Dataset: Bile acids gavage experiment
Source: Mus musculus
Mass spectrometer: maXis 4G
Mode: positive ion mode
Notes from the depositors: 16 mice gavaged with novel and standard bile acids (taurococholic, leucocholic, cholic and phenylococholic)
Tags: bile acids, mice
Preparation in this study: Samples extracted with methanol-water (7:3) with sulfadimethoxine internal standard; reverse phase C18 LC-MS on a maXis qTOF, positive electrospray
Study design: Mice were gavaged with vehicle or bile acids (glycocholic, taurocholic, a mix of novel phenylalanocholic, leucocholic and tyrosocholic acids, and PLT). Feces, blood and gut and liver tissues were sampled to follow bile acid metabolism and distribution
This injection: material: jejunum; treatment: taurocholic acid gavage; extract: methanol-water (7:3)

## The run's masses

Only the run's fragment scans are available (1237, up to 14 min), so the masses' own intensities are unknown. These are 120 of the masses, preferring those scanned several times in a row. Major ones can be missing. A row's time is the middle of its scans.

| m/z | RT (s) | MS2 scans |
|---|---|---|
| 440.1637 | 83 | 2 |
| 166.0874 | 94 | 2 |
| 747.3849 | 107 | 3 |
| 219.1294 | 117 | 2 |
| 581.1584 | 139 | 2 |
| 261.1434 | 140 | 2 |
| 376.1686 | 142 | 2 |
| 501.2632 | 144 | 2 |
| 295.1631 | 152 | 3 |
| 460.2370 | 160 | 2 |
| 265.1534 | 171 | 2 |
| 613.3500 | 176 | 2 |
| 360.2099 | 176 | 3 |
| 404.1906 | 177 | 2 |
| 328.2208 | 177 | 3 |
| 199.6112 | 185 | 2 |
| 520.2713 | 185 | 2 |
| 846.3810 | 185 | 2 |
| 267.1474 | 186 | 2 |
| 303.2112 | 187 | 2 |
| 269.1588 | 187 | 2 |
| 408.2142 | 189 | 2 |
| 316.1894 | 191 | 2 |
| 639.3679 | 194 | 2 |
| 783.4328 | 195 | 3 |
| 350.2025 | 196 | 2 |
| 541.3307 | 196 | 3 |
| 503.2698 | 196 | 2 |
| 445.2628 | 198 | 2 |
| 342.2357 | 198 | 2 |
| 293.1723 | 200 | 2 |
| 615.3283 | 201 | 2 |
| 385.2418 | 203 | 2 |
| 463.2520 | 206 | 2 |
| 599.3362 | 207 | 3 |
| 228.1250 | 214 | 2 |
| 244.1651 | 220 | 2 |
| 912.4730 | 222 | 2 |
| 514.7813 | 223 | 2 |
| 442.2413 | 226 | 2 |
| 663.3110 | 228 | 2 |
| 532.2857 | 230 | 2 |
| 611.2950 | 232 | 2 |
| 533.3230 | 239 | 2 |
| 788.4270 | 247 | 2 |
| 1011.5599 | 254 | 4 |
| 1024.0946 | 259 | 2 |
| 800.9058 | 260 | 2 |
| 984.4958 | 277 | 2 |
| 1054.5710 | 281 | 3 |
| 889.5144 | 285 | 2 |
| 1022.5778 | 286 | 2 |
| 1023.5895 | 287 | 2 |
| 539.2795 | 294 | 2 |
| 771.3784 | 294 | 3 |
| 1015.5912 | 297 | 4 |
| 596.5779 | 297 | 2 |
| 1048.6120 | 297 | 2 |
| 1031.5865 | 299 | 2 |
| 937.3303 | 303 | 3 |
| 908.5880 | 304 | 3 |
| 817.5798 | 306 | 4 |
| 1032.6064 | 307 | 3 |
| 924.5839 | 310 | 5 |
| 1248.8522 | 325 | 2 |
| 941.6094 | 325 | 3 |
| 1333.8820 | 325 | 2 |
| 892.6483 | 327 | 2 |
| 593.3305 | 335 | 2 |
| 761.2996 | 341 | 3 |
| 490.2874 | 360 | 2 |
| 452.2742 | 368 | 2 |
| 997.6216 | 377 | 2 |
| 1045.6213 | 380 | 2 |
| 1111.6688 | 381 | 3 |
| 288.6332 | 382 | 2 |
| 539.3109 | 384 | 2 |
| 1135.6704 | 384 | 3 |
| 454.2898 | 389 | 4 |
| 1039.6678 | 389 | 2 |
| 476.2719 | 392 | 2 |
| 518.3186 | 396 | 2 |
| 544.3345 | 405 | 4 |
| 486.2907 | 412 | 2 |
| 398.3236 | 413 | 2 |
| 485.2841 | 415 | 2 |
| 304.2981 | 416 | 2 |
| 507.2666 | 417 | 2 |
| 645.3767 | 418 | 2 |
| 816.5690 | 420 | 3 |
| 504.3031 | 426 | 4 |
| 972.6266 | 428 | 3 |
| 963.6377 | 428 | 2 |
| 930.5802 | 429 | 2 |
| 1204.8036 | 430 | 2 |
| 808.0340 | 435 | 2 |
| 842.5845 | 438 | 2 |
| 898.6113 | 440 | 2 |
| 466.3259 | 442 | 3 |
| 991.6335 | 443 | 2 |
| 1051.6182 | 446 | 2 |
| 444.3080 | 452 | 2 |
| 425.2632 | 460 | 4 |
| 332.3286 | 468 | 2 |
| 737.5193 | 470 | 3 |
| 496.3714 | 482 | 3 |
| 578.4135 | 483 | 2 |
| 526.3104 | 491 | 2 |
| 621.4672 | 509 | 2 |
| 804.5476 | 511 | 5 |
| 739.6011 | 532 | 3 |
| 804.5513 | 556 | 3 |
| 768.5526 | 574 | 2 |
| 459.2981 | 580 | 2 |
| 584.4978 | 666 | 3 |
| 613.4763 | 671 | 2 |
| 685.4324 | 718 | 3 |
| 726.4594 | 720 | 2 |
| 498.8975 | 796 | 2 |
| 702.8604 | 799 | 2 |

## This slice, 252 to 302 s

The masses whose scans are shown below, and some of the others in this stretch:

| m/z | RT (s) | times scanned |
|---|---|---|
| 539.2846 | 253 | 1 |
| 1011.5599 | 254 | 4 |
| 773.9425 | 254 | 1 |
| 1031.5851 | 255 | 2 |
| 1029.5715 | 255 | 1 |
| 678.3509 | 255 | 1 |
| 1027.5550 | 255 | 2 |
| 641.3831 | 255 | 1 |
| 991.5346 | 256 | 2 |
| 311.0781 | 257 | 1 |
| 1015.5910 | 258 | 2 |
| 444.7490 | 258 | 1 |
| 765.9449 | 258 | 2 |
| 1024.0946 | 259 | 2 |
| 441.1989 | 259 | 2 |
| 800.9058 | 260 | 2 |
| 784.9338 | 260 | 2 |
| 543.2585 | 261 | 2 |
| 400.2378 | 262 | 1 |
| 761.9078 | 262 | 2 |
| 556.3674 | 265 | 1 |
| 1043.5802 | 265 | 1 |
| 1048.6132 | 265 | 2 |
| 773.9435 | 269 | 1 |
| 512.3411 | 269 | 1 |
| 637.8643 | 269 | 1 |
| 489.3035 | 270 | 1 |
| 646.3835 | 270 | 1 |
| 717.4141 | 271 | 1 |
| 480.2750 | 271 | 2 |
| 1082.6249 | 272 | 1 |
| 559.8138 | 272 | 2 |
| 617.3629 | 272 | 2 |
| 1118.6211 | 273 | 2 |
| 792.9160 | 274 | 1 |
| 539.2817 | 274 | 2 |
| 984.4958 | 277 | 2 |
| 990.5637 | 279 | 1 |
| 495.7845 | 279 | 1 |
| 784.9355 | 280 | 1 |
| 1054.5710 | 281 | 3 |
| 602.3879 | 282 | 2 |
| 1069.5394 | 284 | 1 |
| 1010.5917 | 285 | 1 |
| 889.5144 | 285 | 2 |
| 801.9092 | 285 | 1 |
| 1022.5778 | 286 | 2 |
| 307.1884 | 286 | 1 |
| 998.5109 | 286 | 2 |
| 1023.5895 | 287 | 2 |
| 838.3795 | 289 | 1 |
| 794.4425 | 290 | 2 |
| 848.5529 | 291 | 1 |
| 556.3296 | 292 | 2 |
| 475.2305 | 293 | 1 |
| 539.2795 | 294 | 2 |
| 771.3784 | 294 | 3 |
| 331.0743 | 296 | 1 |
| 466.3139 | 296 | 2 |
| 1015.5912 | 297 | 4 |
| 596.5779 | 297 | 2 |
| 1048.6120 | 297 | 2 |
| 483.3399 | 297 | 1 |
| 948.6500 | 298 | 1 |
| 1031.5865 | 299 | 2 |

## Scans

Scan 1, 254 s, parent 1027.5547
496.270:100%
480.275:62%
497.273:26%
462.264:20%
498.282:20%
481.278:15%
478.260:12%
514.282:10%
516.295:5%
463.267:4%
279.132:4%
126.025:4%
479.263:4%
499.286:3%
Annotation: Tentative composition C52H87N2O14S2+. This scan alone may not settle the call. Estimated probability 0.90.
Annotated peaks:
- 462.264 = C29H36NO4+
- 498.282 = C33H40NOS+

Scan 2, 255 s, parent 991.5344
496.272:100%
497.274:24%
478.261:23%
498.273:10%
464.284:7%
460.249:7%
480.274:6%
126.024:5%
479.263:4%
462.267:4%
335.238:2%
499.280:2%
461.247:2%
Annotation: Tentative composition C52H83N2O12S2+. This ion alone may not settle the call. Estimated probability 0.77.
Annotated peaks:
- 460.249 = C29H34NO4+

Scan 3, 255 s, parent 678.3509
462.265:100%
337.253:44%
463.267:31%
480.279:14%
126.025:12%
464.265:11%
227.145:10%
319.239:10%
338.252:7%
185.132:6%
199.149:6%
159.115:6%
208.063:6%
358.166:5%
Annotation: [M+H]+ of C32H55NO12S; a weak lead is CC(CCC(=O)NCCS(=O)(=O)O)C1CCC2C3C(O)CC4CC(OC5OC(CO)C(O)C(O)C5O)CCC4(C)C3CC(O)C12C or something close to it. Estimated probability 0.52. Likely class: Steroids and steroid derivatives.
Chance of each structure for C32H55NO12S [M+H]+:
- CC(CCC(=O)NCCS(=O)(=O)O)C1CCC2C3C(O)CC4CC(OC5OC(CO)C(O)C(O)C5O)CCC4(C)C3CC(O)C12C, p=0.43
- other, p=0.57
Annotated peaks:
- 185.132 = C14H17+
- 199.149 = C15H19+
- 208.063 = C7H14NO4S+
- 337.253 = C24H33O+
- 338.252 = C20H36NOS+
- 358.166 = C20H24NO5+
- 464.265 = C25H38NO7+

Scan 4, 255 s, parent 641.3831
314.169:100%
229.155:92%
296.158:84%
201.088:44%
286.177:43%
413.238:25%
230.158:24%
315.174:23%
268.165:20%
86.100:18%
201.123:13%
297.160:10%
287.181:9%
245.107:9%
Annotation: Tentative composition C30H53N6O9+. Estimated probability 0.55.
Annotated peaks:
- 201.123 = C9H17N2O3+
- 229.155 = C11H21N2O3+
- 245.107 = C17H13N2+
- 268.165 = C13H22N3O3+
- 286.177 = C13H24N3O4+

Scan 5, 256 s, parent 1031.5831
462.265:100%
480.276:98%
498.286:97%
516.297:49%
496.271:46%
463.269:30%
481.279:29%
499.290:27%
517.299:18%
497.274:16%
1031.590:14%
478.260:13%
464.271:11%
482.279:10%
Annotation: Ion formula C52H91N2O14S2+; adduct and structure open. Estimated probability 0.94. Likely class: Steroids and steroid derivatives.
Annotated peaks:
- 462.265 = C29H36NO4+
- 1031.590 = C52H91N2O14S2+ precursor

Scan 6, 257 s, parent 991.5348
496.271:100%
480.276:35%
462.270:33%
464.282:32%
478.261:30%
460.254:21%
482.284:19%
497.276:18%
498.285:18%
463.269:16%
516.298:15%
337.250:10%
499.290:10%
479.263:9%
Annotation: Tentative composition C52H83N2O12S2+. This ion alone may not settle the call. Estimated probability 0.70.
Annotated peaks:
- 337.250 = C19H33N2O3+
- 482.284 = C36H36N+

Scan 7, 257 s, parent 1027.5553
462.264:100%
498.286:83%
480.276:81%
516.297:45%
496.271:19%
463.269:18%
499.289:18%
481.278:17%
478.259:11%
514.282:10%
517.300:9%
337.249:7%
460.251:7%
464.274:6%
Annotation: Tentative composition C52H87N2O14S2+. Estimated probability 0.62. Likely class: Steroids and steroid derivatives.
Annotated peaks:
- 337.249 = C19H33N2O3+
- 462.264 = C29H36NO4+

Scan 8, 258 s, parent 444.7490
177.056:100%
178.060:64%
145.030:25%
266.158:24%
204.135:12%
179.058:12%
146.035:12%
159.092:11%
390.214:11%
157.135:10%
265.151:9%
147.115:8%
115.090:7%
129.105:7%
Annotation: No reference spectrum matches. No confident formula.

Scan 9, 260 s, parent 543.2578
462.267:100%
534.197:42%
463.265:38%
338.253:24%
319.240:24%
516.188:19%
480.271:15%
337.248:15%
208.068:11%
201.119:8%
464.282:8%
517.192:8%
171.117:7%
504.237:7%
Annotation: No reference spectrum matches. No confident formula. Fragments with one fitting formula: 171.117 C13H15+.

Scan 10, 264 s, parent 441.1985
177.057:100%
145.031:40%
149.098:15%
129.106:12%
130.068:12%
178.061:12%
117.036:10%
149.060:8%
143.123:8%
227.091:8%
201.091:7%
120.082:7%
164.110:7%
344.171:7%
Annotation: [M+H]+ of C24H28N2O6; a weak lead is Diferuloyl putrescine, COc1cc(C=CC(=O)NCCCCNC(=O)C=Cc2ccc(O)c(OC)c2)ccc1O or something close to it.

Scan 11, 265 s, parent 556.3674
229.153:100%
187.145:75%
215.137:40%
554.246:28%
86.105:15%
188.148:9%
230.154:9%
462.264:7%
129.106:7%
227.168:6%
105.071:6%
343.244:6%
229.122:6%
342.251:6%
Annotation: Tentative composition C27H50N5O7+. Estimated probability 0.67.
Chance of each structure for C27H49N5O7 [M+H]+:
- CCC(C)C(NC(=O)C(N)C(C)O)C(=O)NC(C(=O)N1CCCC1C(=O)NC(CC(C)C)C(=O)O)C(C)CC (in silico), p=0.10
- other, p=0.90
Annotated peaks:
- 187.145 = C9H19N2O2+
- 229.122 = C15H17O2+
- 342.251 = C16H32N5O3+

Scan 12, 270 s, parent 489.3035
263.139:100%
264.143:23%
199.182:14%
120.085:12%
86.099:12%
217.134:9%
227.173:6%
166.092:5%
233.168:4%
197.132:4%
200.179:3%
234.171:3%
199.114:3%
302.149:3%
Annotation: Ion C26H41N4O5+, likely [M+H]+ of C26H40N4O5; structure open. Estimated probability 0.95. Likely class: Polypeptides.
Chance of each structure for C26H40N4O5 [M+H]+:
- CCC(C)C(NC(=O)C(N)CC(C)C)C(=O)N1CCCC1C(=O)NC(Cc1ccccc1)C(=O)O (in silico), p=0.06
- CCC(C)C(N)C(=O)NC(C(=O)N1CCCC1C(=O)NC(Cc1ccccc1)C(=O)O)C(C)CC (in silico), p=0.04
- CC(C)CC(N)C(=O)NC(CC(C)C)C(=O)N1CCCC1C(=O)NC(Cc1ccccc1)C(=O)O (in silico), p=0.04
- CCC(C)C(N)C(=O)NC(CC(C)C)C(=O)N1CCCC1C(=O)NC(Cc1ccccc1)C(=O)O (in silico), p=0.04
- other, p=0.82
Annotated peaks:
- 199.182 = C11H23N2O+
- 217.134 = C13H17N2O+
- 263.139 = C14H19N2O3+

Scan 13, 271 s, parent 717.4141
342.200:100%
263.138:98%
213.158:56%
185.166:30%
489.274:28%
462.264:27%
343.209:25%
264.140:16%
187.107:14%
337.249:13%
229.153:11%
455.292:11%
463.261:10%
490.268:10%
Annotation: Ion C36H57N6O9+, likely [M+H]+ of C36H56N6O9; structure open. This scan alone may not settle the call. Estimated probability 0.72.
Annotated peaks:
- 187.107 = C8H15N2O3+
- 337.249 = C19H33N2O3+
- 455.292 = C27H39N2O4+
- 462.264 = C29H36NO4+
- 463.261 = C28H35N2O4+

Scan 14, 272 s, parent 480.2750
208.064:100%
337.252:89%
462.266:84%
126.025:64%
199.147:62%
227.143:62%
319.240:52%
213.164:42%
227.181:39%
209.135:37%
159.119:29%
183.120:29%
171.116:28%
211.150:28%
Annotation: Ion formula C26H42NO5S+; adduct and structure open.

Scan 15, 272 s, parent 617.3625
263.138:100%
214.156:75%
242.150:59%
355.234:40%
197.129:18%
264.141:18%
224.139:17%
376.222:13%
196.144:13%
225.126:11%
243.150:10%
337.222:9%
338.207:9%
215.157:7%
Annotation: Ion C31H49N6O7+, likely [M+H]+ of C31H48N6O7; structure open. Estimated probability 0.97.
Annotated peaks:
- 196.144 = C10H18N3O+
- 197.129 = C10H17N2O2+
- 214.156 = C10H20N3O2+
- 224.139 = C11H18N3O2+
- 225.126 = C14H15N3+•
- 242.150 = C11H20N3O3+
- 243.150 = C15H19N2O+
- 337.222 = C16H33O7+
- 338.207 = C17H28N3O4+
- 355.234 = C17H31N4O4+
- 376.222 = C20H30N3O4+

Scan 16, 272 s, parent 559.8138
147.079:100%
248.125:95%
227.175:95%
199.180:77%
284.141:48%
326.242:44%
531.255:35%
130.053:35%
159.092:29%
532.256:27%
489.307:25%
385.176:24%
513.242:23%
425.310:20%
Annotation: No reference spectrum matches. No confident formula. Fragments with one fitting formula: 159.092 C10H11N2+.

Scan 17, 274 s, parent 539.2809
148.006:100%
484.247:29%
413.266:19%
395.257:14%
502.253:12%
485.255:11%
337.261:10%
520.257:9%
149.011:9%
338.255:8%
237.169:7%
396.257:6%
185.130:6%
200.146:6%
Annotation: Likely Taurocholic acid, CC(CCC(=O)NCCS(=O)(=O)O)C1CCC2C3C(O)CC4CC(O)CCC4(C)C3CC(O)C12C or a close isomer (C26H45NO7S, [M+Na]+). Estimated probability 0.87. Likely class: Steroids and steroid derivatives. What was isolated is the M+1 isotope of that ion.

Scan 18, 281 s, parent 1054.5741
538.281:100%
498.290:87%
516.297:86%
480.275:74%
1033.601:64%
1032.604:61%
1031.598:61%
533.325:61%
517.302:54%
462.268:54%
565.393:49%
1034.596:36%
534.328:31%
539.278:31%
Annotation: Tentative composition C52H90N2NaO14S2+. What was isolated is the M+1 isotope of that ion.

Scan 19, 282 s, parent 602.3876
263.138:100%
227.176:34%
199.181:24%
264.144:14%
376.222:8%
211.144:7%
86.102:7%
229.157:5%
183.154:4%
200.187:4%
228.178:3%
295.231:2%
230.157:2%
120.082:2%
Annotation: Ion C32H52N5O6+, likely [M+H]+ of C32H51N5O6; structure open. Estimated probability 0.92. Likely class: Polypeptides.
Chance of each structure for C32H51N5O6 [M+H]+:
- CCC(C)C(N)C(=O)NC(C(=O)NC(C(=O)N1CCCC1C(=O)NC(Cc1ccccc1)C(=O)O)C(C)CC)C(C)CC (in silico), p=0.11
- other, p=0.89
Annotated peaks:
- 199.181 = C11H23N2O+
- 211.144 = C11H19N2O2+
- 227.176 = C12H23N2O2+
- 263.138 = C14H19N2O3+
- 376.222 = C20H30N3O4+

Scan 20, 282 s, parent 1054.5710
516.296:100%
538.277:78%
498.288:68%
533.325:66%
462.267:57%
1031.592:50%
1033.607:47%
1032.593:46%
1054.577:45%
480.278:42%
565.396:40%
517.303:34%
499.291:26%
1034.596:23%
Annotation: Tentative composition C52H90N2NaO14S2+. What was isolated is the M+1 isotope of that ion.

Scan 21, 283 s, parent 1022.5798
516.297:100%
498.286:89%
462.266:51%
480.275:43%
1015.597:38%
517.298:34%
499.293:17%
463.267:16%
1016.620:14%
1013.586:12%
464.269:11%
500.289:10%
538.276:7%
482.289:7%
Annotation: Tentative composition C52H90N2NaO12S2+. What was isolated is the M+1 isotope of that ion. Estimated probability 0.71.

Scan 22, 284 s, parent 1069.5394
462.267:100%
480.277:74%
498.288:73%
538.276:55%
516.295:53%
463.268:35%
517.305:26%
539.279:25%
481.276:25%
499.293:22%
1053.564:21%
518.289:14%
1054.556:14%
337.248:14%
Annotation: Tentative composition C52H90KN2O14S2+. This ion alone may not settle the call. Estimated probability 0.65.
Annotated peaks:
- 337.248 = C19H33N2O3+

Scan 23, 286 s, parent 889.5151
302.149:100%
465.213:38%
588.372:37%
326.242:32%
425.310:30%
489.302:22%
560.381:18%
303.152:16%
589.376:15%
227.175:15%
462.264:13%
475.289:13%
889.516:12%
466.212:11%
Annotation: [M+H]+ of C47H68N8O9; a weak lead is CC(C)CC(N)C(=O)NC(CC(C)C)C(=O)NC(C(=O)NC(C(=O)NC(Cc1ccc(O)cc1)C(=O)N1CCCC1C(=O)NC(Cc1c[nH]c2ccccc12)C(=O)O)C(C)C)C(C)C or something close to it. Estimated probability 0.65. Likely class: Polypeptides.
Annotated peaks:
- 227.175 = C12H23N2O2+
- 326.242 = C15H30N6O2+•
- 466.212 = C29H28N3O3+
- 889.516 = C47H69N8O9+ precursor

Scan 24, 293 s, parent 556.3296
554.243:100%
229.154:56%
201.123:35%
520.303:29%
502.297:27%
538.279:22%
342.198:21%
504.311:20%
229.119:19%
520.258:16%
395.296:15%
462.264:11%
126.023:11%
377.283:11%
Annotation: Tentative composition C29H50NO7S+. This scan alone may not settle the call. Some main peaks are unassigned, so the spectrum may be mixed.

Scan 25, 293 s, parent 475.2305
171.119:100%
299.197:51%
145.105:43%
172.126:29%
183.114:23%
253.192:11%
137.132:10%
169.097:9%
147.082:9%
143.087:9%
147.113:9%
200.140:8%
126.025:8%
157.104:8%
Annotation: Tentative composition C27H31N4O4+.

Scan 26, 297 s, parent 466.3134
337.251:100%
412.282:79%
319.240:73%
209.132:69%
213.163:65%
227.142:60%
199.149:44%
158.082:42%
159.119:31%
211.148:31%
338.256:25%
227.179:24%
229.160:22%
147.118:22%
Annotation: Neutral formula C26H43NO6 ([M+H]+); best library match glycocholic acid, SMILES CC(CCC(=O)NCC(=O)O)C1CCC2C3C(O)CC4CC(O)CCC4(C)C3CC(O)C12C. (Steroids and steroid derivatives).
Annotated peaks:
- 147.118 = C11H15+
- 158.082 = C7H12NO3+ (*C(C)CCC(=O)NCC(=O)O)
- 199.149 = C15H19+
- 209.132 = C16H17+
- 211.148 = C16H19+
- 213.163 = C16H21+
- 227.179 = C17H23+
- 412.282 = C23H40O6+•

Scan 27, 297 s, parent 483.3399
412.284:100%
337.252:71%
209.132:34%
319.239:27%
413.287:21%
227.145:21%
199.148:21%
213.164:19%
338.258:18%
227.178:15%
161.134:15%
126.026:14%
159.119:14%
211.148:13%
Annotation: Elutes with scan 26, and the two masses fit one molecule, C26H43NO6, as [M+H]+ there and [M+NH4]+ here. Tentatively glycocholic acid, CC(CCC(=O)NCC(=O)O)C1CCC2C3C(O)CC4CC(O)CCC4(C)C3CC(O)C12C (C26H43NO6, [M+NH4]+). Estimated probability 0.69. Likely class: Steroids and steroid derivatives.
Chance of each structure for C26H43NO6 [M+NH4]+:
- glycocholic acid, CC(CCC(=O)NCC(=O)O)C1CCC2C3C(O)CC4CC(O)CCC4(C)C3CC(O)C12C, p=0.69
- glycohyocholic acid, CC(CCC(=O)NCC(=O)O)C1CCC2C3C(O)C(O)C4CC(O)CCC4(C)C3CCC12C, p=0.06
- CC(CCC(=O)NCC(=O)O)C1CCC2C3(O)CCC4CC(O)CCC4(C)C3CC(O)C12C, p=0.03
- other, p=0.22
Annotated peaks:
- 199.148 = C15H19+
- 211.148 = C16H19+
- 213.164 = C16H21+
- 319.239 = C19H31N2O2+ (loss of C7H16O4)
- 337.252 = C24H33O+
- 412.284 = C26H38NO3+

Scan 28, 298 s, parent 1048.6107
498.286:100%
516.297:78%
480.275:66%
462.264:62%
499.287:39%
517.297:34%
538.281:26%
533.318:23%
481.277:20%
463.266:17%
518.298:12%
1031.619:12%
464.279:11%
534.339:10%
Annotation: Ion formula C52H94N3O14S2+; adduct and structure open. This ion alone may not settle the call. Estimated probability 0.93.
Annotated peaks:
- 1031.619 = C52H93N3O13S2+•

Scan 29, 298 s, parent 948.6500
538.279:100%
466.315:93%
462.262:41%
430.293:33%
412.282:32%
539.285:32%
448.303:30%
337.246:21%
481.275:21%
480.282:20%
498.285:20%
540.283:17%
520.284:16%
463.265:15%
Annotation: Comes out with scan 26, and together they fit one molecule, C26H43NO6, as [M+H]+ there and [2M+NH4]+ here. [2M+NH4]+ of C26H43NO6; a weak lead is glycocholic acid, CC(CCC(=O)NCC(=O)O)C1CCC2C3C(O)CC4CC(O)CCC4(C)C3CC(O)C12C or something close to it. This ion alone may not settle the call. Estimated probability 0.57.
Annotated peaks:
- 412.282 = C21H38N3O5+
- 448.303 = C21H42N3O7+
- 480.282 = C22H42NO10+
- 498.285 = C29H40NO6+
- 538.279 = C28H42O10+•

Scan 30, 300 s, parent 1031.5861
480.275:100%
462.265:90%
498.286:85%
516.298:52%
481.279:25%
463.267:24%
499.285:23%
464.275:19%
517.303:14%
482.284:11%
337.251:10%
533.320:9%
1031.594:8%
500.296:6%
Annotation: Ion formula C52H91N2O14S2+; adduct and structure open. Estimated probability 1.00.
Annotated peaks:
- 337.251 = C16H37N2O3S+
- 462.265 = C29H36NO4+
- 1031.594 = C52H91N2O14S2+ precursor

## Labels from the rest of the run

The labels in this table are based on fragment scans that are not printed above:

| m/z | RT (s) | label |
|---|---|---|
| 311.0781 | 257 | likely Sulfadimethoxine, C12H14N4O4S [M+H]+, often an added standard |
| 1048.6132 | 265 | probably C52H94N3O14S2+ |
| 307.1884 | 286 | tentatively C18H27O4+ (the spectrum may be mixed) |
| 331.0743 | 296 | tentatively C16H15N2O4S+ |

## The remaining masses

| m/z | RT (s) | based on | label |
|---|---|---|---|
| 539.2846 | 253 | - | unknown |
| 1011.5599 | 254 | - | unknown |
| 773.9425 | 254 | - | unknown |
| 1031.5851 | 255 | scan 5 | C52H91N2O14S2+ |
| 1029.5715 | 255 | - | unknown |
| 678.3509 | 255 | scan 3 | tentatively CC(CCC(=O)NCCS(=O)(=O)O)C1CCC2C3C(O)CC4CC(OC5OC(CO)C(O)C(O)C5O)CCC4(C)C3CC(O)C12C or an isomer, C32H55NO12S [M+H]+ |
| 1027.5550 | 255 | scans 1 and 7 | tentatively C52H87N2O14S2+ |
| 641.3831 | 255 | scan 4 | tentatively C30H53N6O9+ |
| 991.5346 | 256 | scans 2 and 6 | tentatively C52H83N2O12S2+ |
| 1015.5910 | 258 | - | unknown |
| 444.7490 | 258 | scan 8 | unknown |
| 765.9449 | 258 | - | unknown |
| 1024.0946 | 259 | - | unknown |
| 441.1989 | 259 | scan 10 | tentatively Diferuloyl putrescine or an isomer, C24H28N2O6 [M+H]+ |
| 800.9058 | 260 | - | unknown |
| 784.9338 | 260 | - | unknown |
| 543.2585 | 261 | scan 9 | unknown |
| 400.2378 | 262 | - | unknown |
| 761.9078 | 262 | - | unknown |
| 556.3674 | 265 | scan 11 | tentatively C27H50N5O7+ |
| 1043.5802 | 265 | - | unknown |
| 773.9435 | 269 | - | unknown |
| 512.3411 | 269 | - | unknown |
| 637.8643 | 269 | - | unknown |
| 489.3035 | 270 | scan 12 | probably C26H40N4O5 [M+H]+ |
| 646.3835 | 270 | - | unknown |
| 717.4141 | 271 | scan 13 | probably C36H56N6O9 [M+H]+ |
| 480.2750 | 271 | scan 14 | probably C26H42NO5S+ |
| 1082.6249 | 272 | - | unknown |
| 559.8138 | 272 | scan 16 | unknown |
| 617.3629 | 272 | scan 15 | probably C31H48N6O7 [M+H]+ |
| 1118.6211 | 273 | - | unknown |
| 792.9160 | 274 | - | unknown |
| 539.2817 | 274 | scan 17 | perhaps an isotope peak of C26H45NNaO7S+ |
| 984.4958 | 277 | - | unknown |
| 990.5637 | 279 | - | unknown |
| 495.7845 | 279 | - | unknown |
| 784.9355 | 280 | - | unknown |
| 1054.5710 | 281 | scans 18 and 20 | perhaps an isotope peak of C52H90N2NaO14S2+ |
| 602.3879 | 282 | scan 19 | probably C32H51N5O6 [M+H]+ |
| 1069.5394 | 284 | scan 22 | tentatively C52H90KN2O14S2+ |
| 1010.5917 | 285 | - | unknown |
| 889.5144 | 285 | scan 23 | tentatively CC(C)CC(N)C(=O)NC(CC(C)C)C(=O)NC(C(=O)NC(C(=O)NC(Cc1ccc(O)cc1)C(=O)N1CCCC1C(=O)NC(Cc1c[nH]c2ccccc12)C(=O)O)C(C)C)C(C)C or an isomer, C47H68N8O9 [M+H]+ |
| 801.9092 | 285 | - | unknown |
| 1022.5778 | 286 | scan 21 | perhaps an isotope peak of C52H90N2NaO12S2+ |
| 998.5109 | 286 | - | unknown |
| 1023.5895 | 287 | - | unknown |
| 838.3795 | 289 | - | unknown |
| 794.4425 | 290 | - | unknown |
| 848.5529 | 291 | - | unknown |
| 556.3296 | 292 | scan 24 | tentatively C29H50NO7S+ (the spectrum may be mixed) |
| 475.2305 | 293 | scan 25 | tentatively C27H31N4O4+ |
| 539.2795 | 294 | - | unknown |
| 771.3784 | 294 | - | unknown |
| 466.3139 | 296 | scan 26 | putatively glycocholic acid, C26H43NO6 [M+H]+ |
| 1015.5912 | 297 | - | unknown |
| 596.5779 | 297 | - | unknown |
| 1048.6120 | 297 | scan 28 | probably C52H94N3O14S2+ |
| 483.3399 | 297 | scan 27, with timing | probably [M+NH4]+ of the molecule that gives 466.3139 (putatively glycocholic acid) |
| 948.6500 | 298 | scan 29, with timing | probably [2M+NH4]+ of the molecule that gives 466.3139 (putatively glycocholic acid) |
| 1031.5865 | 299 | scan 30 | C52H91N2O14S2+ |

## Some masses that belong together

- At 296 s, 3 masses probably come from one molecule, putatively glycocholic acid (C26H43NO6): 466.3139 [M+H]+, 483.3399 [M+NH4]+ and 948.6500 [2M+NH4]+.